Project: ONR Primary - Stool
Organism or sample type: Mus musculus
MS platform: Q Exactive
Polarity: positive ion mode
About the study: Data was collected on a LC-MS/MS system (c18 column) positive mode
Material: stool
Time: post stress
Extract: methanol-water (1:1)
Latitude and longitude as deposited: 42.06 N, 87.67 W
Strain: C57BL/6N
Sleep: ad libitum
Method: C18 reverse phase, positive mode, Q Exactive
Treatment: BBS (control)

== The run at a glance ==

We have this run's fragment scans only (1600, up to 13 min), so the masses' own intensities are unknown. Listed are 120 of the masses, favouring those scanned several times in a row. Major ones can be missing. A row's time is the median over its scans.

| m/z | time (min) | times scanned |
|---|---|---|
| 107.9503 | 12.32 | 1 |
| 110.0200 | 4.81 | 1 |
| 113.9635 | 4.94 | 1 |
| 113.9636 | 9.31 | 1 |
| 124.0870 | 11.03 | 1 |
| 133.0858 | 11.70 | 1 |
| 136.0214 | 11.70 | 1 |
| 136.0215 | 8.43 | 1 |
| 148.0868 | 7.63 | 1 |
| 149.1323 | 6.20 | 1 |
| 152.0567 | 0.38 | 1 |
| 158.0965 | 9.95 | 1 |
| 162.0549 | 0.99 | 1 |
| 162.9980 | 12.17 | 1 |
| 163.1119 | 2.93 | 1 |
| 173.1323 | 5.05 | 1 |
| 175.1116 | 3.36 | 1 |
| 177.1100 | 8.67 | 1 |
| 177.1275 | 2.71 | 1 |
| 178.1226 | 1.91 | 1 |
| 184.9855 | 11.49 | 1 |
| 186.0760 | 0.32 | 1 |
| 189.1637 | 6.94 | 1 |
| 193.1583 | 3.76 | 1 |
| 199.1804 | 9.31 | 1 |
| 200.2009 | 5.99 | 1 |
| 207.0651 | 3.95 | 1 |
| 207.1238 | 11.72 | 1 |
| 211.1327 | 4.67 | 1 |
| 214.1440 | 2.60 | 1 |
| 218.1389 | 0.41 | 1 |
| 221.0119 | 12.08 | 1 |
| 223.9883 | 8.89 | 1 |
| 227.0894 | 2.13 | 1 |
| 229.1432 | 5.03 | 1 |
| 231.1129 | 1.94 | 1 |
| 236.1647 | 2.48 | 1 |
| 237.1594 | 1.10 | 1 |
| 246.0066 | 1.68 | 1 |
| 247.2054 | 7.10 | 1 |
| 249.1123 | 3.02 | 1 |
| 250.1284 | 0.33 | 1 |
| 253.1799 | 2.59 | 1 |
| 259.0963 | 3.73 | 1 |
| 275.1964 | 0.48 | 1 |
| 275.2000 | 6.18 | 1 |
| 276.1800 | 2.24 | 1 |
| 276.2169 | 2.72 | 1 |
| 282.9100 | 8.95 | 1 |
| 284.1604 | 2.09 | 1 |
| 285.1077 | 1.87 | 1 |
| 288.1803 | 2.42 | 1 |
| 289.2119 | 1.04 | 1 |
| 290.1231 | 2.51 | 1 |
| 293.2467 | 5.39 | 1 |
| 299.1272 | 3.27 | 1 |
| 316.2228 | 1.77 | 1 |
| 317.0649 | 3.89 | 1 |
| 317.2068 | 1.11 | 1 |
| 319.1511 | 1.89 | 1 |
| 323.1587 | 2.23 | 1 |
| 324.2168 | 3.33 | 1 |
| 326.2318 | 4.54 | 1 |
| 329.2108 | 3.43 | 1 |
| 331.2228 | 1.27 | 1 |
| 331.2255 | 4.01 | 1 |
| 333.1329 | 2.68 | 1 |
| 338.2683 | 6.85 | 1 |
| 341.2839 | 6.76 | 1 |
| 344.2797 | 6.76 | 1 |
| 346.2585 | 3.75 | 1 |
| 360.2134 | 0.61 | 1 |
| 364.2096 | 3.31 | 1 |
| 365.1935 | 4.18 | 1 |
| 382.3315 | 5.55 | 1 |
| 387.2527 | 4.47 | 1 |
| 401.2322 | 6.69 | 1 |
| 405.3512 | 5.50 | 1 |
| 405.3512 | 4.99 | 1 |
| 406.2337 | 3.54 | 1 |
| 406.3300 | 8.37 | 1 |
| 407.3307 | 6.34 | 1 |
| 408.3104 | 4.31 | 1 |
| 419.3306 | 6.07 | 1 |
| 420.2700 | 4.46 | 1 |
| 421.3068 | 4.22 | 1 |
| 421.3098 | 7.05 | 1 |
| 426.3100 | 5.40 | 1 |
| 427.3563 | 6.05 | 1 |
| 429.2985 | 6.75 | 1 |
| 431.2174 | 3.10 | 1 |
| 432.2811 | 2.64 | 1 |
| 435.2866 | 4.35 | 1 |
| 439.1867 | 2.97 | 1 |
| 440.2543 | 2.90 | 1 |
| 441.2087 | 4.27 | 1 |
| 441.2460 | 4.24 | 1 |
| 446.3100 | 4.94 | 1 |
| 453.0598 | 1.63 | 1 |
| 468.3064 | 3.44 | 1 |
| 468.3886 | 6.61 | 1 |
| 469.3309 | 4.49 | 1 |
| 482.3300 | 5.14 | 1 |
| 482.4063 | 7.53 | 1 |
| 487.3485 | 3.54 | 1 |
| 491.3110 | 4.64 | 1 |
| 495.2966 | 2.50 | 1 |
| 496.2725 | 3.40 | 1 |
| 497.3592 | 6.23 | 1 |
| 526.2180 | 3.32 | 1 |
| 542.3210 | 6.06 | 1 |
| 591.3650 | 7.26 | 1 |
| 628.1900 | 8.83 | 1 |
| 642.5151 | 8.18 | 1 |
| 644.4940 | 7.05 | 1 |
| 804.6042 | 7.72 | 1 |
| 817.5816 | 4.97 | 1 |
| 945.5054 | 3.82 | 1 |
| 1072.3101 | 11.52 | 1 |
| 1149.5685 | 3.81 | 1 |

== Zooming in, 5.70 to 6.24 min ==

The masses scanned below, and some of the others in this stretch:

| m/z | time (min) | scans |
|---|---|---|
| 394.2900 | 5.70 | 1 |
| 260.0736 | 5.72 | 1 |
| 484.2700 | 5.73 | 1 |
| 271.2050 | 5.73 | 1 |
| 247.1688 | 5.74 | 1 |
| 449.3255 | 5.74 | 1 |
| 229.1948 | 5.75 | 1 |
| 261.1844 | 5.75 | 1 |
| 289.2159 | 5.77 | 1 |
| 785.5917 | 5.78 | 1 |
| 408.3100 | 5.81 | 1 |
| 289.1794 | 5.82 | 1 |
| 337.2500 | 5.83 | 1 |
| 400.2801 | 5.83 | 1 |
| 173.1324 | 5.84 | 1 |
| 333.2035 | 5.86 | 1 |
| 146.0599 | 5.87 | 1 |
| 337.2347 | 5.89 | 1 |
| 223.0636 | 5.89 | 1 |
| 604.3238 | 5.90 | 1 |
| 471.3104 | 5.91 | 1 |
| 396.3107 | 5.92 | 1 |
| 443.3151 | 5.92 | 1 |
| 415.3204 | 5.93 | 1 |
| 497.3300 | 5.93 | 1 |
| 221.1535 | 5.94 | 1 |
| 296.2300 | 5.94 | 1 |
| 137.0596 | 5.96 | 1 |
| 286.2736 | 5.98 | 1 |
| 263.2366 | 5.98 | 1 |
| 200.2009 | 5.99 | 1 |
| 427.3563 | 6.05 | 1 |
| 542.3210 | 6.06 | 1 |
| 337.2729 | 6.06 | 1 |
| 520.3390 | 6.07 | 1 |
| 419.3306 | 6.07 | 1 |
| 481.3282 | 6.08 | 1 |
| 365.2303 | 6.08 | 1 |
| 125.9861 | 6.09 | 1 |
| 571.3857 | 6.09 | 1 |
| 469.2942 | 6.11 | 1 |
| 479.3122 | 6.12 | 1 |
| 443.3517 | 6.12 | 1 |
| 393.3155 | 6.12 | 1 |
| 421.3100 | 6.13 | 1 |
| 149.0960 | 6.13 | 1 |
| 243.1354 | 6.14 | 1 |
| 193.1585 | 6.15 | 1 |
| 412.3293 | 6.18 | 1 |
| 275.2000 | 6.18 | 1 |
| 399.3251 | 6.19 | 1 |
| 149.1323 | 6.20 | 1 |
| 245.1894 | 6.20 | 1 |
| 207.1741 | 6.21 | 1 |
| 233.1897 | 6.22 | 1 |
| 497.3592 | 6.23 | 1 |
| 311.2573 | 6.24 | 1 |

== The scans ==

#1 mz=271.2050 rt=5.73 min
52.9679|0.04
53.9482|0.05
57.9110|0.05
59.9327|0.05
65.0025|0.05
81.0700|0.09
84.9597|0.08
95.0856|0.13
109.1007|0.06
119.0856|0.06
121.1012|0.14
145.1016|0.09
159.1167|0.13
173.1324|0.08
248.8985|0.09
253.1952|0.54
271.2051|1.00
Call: The ion is C19H27O+. Confidence 1.00.

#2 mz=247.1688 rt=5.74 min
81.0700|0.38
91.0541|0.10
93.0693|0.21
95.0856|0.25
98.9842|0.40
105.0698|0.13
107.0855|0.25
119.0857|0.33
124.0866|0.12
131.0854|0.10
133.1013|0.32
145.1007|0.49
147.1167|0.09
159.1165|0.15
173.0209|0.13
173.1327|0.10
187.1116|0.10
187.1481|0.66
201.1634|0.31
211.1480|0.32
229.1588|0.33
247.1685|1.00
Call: The ion is C16H23O2+. Confidence 1.00.
Ranked candidates for C16H22O2 [M+H]+:
O=C1CC2CCC3(CC3)C3CCC4(CC4)C3C2O1 0.07
16-methyl-1-oxacyclohexadeca-5,8,10,14-tetraen-2-one, CC1C=CCCC=CC=CCC=CCCC(=O)O1 0.03
none of these 0.90

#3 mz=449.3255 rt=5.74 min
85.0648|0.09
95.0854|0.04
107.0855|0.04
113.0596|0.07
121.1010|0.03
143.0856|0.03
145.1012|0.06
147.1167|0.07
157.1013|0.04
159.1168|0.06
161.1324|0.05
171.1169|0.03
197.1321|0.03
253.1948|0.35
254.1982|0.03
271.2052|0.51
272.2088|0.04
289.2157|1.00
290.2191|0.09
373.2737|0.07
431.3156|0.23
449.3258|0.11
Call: The ion is C27H45O5+. Confidence 1.00. Likely class: Steroids and steroid derivatives.

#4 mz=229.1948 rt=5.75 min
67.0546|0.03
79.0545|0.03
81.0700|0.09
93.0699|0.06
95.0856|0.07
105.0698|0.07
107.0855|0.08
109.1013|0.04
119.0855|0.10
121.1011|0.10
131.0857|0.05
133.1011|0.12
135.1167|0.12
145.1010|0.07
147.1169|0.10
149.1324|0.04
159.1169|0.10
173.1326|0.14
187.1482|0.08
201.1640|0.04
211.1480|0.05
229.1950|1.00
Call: The ion is C17H25+. Confidence 0.99.

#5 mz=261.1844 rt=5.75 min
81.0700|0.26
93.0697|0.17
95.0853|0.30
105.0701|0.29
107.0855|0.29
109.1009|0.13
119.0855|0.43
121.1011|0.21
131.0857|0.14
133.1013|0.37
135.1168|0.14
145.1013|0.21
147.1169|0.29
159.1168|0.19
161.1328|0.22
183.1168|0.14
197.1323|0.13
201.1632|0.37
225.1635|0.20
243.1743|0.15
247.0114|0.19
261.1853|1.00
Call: The ion is C17H25O2+. May be an in-source fragment. Confidence 1.00.

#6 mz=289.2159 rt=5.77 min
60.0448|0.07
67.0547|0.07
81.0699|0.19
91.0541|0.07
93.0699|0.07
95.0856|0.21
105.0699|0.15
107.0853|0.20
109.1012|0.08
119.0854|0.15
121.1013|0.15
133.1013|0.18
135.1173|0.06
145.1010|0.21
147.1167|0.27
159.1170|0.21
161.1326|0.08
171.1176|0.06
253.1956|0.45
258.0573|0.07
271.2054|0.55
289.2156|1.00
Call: The ion is C19H29O2+. Confidence 1.00. Likely class: Steroids and steroid derivatives.

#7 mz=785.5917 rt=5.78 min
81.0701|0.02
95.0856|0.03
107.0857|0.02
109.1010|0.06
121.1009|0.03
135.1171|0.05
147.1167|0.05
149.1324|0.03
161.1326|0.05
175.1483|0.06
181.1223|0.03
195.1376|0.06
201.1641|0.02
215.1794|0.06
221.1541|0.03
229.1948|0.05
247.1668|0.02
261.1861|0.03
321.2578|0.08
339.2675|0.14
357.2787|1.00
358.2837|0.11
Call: The ion is C48H81O8+. Confidence 1.00. Likely class: Steroids and steroid derivatives.

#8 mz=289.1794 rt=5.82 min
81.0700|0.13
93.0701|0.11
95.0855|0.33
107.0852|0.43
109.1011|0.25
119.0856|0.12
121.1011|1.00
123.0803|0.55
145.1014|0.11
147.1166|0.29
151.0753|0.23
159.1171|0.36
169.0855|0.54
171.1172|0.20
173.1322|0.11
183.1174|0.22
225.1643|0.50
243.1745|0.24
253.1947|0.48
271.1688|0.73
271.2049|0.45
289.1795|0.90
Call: The ion is C18H25O3+. Confidence 0.99.

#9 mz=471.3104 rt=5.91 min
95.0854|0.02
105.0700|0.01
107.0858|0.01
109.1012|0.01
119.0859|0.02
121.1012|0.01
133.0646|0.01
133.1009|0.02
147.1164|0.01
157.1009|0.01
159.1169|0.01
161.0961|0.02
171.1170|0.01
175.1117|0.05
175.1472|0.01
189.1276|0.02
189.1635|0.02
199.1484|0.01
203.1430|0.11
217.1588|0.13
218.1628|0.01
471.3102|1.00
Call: The ion is C29H43O5+. Confidence 0.99.

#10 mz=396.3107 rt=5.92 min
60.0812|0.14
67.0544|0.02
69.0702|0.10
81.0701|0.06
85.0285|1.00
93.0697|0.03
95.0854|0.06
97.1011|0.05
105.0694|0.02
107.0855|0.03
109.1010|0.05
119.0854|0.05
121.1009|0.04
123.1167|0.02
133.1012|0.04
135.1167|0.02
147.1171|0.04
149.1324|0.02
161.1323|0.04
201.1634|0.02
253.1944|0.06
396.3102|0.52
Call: The ion is C23H42NO4+. Confidence 1.00. Likely class: Fatty Acyls.

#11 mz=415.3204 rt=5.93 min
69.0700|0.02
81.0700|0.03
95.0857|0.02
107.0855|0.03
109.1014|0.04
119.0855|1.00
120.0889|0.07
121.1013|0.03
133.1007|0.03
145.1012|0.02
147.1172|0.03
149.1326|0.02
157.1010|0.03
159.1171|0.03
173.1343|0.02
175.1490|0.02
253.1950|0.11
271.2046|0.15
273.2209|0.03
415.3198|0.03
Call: The ion is C27H43O3+. Confidence 1.00. Likely class: Prenol lipids.

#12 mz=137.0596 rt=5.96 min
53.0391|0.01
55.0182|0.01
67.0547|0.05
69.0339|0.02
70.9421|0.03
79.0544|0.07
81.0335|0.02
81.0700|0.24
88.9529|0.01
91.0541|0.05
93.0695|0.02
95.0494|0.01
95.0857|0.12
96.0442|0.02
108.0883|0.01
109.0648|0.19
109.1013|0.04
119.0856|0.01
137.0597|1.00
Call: The ion is C8H9O2+. Confidence 1.00.

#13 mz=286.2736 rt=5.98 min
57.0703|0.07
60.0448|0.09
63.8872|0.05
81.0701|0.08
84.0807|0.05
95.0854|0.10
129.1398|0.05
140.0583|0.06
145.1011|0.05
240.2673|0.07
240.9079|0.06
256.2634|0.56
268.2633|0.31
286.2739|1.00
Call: Ion C17H36NO2+, likely [M+H]+ of C17H35NO2; structure open. Confidence 0.71.
Ranked candidates for C17H35NO2 [M+H]+:
3-dehydro-15-methylhexadecasphinganine, CC(C)CCCCCCCCCCCC(=O)C(N)CO 0.14
2-amino-1-hydroxyheptadecan-3-one, CCCCCCCCCCCCCCC(=O)C(N)CO 0.04
none of these 0.82

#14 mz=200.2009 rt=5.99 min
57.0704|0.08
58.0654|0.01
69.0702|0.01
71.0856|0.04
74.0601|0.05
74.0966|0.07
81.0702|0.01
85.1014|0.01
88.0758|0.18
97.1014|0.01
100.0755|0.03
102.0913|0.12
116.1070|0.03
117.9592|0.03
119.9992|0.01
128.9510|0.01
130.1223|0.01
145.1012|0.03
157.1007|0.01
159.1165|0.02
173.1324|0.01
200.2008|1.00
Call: Ion C12H26NO+, likely [M+H]+ of C12H25NO; structure open. Confidence 0.98. Likely class: Fatty Acyls.
Ranked candidates for C12H25NO [M+H]+:
Dodecanamide, CCCCCCCCCCCC(N)=O 0.38
N,N-Dimethyldecanamide, CCCCCCCCCC(=O)N(C)C 0.06
none of these 0.56

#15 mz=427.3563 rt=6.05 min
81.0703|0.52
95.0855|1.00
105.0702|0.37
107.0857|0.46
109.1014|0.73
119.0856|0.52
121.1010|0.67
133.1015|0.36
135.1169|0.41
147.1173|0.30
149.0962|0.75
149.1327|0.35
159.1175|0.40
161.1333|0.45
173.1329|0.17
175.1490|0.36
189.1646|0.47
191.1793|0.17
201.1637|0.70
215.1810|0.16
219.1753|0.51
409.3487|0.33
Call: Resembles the [M+H]+ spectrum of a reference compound (CC(=CCCC(C)C1CCC2(C)C3=CCC4C(C)(C)C(=O)CCC4(C)C3CCC12C)C(=O)O, m/z 455.3520); the precursor differs by -CO. That gives C29H46O2 ([M+H]+). The scaffold is a hypothesis.

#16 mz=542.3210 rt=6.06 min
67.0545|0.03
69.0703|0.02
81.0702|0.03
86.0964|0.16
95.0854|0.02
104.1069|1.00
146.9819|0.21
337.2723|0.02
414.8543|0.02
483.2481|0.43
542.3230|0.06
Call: Ion C26H50NNaO7P+, likely [M+Na]+ of C26H50NO7P; structure open. Confidence 0.99. Likely class: Glycerophospholipids.

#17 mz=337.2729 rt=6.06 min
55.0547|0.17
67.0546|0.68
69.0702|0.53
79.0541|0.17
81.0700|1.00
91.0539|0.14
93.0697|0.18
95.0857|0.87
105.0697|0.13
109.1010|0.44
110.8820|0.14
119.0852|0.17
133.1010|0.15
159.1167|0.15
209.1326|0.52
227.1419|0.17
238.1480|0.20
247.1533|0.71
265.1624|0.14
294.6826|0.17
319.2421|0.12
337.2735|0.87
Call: The ion is C21H37O3+. Confidence 0.98.

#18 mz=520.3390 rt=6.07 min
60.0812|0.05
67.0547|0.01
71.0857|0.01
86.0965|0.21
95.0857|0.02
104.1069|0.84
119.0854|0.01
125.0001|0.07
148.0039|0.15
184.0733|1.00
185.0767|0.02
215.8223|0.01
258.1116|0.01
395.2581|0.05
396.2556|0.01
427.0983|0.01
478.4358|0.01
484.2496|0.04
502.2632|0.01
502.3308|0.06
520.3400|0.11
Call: Appears at about the same time as scan 16, and the two masses fit one molecule, C26H50NO7P, as [M+Na]+ there and [M+H]+ here. Level 3: LPC 18:2 | C26H50NO7P | [M+H]+. Double-bond position and branching are not determined.

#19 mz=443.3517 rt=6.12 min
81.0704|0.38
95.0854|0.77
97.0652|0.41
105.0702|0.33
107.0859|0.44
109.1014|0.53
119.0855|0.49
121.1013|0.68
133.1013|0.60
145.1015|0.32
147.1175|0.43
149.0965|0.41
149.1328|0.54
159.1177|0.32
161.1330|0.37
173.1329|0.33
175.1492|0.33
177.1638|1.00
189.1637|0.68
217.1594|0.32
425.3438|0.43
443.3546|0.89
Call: Level 3: related to the [M+H]+ ion of 22-Hydoxy-2-hopen-1-one, CC(C)(O)C1CCC2(C)C1CCC1(C)C2CCC2C3(C)C(=O)C=CC(C)(C)C3CCC21C, with +O -CH2 (+1.9793 Da). Formula C29H46O3, [M+H]+. The formula is firmer than the structure.

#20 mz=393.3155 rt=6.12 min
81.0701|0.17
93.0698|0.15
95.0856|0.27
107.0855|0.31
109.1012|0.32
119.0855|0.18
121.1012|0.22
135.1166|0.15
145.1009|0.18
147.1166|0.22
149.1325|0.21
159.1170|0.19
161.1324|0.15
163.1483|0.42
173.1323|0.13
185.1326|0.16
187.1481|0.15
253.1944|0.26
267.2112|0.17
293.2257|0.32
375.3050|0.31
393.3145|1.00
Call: The ion is C28H41O+. Confidence 0.90.

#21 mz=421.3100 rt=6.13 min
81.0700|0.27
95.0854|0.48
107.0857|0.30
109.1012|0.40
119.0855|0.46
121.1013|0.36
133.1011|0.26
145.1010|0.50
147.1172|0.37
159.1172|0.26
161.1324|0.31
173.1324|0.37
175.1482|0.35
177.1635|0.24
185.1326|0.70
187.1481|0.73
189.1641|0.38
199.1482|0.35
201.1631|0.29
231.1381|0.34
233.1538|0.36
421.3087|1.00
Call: The ion is C29H41O2+. Confidence 0.99.

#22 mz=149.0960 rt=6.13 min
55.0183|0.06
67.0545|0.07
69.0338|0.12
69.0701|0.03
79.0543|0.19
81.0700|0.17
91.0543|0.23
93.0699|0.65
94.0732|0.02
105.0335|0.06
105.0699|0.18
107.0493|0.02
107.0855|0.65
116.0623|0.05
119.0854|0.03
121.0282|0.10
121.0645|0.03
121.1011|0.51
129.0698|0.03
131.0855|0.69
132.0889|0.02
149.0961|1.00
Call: The ion is C10H13O+. Confidence 1.00.

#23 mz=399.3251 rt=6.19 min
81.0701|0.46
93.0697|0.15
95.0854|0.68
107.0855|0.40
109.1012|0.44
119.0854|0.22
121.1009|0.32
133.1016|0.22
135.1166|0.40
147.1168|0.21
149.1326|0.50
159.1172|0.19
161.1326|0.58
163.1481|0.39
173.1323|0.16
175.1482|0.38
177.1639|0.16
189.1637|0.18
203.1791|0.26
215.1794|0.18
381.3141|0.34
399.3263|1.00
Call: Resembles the [M+H-H2O]+ spectrum of 24(S)-hydroxycholesterol (CC(C)C(O)CCC(C)C1CCC2C3CC=C4CC(O)CCC4(C)C3CCC12C, m/z 385.3465); the precursor differs by +O -H2. That gives C27H43O2+. Most simply CH2 oxidized to a carbonyl, position undetermined.

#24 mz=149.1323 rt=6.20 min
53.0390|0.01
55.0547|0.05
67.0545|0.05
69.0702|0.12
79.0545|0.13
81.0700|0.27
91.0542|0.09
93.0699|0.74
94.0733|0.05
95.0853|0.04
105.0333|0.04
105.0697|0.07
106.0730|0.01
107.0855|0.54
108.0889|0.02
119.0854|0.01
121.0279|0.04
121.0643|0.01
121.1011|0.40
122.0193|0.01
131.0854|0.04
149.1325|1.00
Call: The ion is C11H17+. Confidence 1.00.

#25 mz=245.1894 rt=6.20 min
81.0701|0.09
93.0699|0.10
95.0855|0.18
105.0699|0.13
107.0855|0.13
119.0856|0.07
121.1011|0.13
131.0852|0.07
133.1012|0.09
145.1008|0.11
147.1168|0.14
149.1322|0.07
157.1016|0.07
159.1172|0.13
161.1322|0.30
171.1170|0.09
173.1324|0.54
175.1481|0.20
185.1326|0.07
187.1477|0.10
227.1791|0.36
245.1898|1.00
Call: The ion is C17H25O+. Confidence 0.99.

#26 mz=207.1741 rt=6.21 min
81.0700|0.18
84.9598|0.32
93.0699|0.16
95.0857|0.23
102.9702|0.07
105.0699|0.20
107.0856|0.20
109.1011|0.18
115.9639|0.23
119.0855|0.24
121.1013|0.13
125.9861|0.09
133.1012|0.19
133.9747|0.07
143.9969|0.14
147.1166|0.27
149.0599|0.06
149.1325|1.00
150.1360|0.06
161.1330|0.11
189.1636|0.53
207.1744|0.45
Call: The ion is C14H23O+. Confidence 1.00.
Ranked candidates for C14H22O [M+H]+:
alpha-Irone, CC(=O)C=CC1C(C)=CCC(C)C1(C)C 0.10
none of these 0.90

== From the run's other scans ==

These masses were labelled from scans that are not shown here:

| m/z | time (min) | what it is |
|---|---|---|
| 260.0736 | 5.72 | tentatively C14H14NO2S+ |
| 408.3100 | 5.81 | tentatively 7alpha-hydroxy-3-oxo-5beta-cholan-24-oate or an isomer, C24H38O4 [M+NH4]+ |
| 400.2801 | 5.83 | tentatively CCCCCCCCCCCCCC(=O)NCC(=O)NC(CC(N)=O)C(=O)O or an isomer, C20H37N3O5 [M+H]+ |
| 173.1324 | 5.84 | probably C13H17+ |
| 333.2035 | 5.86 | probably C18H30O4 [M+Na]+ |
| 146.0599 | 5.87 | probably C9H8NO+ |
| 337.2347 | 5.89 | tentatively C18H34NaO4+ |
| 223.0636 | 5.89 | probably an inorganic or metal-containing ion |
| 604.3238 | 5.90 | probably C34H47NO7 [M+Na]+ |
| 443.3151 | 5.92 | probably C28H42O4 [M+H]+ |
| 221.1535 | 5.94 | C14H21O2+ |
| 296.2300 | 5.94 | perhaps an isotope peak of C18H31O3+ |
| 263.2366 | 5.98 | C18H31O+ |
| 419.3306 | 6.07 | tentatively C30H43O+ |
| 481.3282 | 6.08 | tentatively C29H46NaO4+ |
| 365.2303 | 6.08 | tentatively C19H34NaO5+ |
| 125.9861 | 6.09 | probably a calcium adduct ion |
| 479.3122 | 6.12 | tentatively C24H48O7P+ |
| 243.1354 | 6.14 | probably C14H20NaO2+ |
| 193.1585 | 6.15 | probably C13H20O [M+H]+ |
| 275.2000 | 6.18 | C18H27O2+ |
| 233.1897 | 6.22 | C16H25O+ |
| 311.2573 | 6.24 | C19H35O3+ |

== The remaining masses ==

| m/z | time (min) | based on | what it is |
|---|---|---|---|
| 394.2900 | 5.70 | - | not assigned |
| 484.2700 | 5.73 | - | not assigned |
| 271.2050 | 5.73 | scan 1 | C19H27O+ |
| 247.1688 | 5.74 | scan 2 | C16H23O2+ |
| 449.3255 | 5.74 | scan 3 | C27H45O5+ |
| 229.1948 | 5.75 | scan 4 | C17H25+ |
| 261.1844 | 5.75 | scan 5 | C17H25O2+ |
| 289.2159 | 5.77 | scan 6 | C19H29O2+ |
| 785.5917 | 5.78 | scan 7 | C48H81O8+ |
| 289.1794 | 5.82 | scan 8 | C18H25O3+ |
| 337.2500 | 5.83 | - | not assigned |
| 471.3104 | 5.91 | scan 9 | C29H43O5+ |
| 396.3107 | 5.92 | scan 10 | C23H42NO4+ |
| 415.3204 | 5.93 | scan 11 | C27H43O3+ |
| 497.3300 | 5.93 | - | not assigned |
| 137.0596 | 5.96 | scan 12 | C8H9O2+ |
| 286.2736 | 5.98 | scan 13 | probably C17H35NO2 [M+H]+ |
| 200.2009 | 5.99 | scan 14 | probably C12H25NO [M+H]+ |
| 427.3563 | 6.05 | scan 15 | probably C29H46O2 [M+H]+ |
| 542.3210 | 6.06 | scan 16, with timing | probably [M+Na]+ of the molecule that gives 520.3390 (LPC 18:2) |
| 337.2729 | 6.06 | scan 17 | C21H37O3+ |
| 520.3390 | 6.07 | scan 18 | LPC 18:2, C26H50NO7P [M+H]+ |
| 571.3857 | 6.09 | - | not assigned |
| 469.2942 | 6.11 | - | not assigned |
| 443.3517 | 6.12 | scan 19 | probably C29H46O3 [M+H]+ |
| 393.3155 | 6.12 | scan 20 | C28H41O+ |
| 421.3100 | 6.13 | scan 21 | C29H41O2+ |
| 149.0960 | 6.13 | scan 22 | C10H13O+ |
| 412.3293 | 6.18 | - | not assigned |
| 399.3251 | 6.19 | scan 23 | C27H43O2+ |
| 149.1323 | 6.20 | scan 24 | C11H17+ |
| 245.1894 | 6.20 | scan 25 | C17H25O+ |
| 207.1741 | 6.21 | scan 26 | C14H23O+ |
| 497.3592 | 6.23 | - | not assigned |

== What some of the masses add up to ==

- At 6.07 min, 2 masses probably come from one molecule, LPC 18:2 (C26H50NO7P): 520.3390 [M+H]+ and 542.3210 [M+Na]+.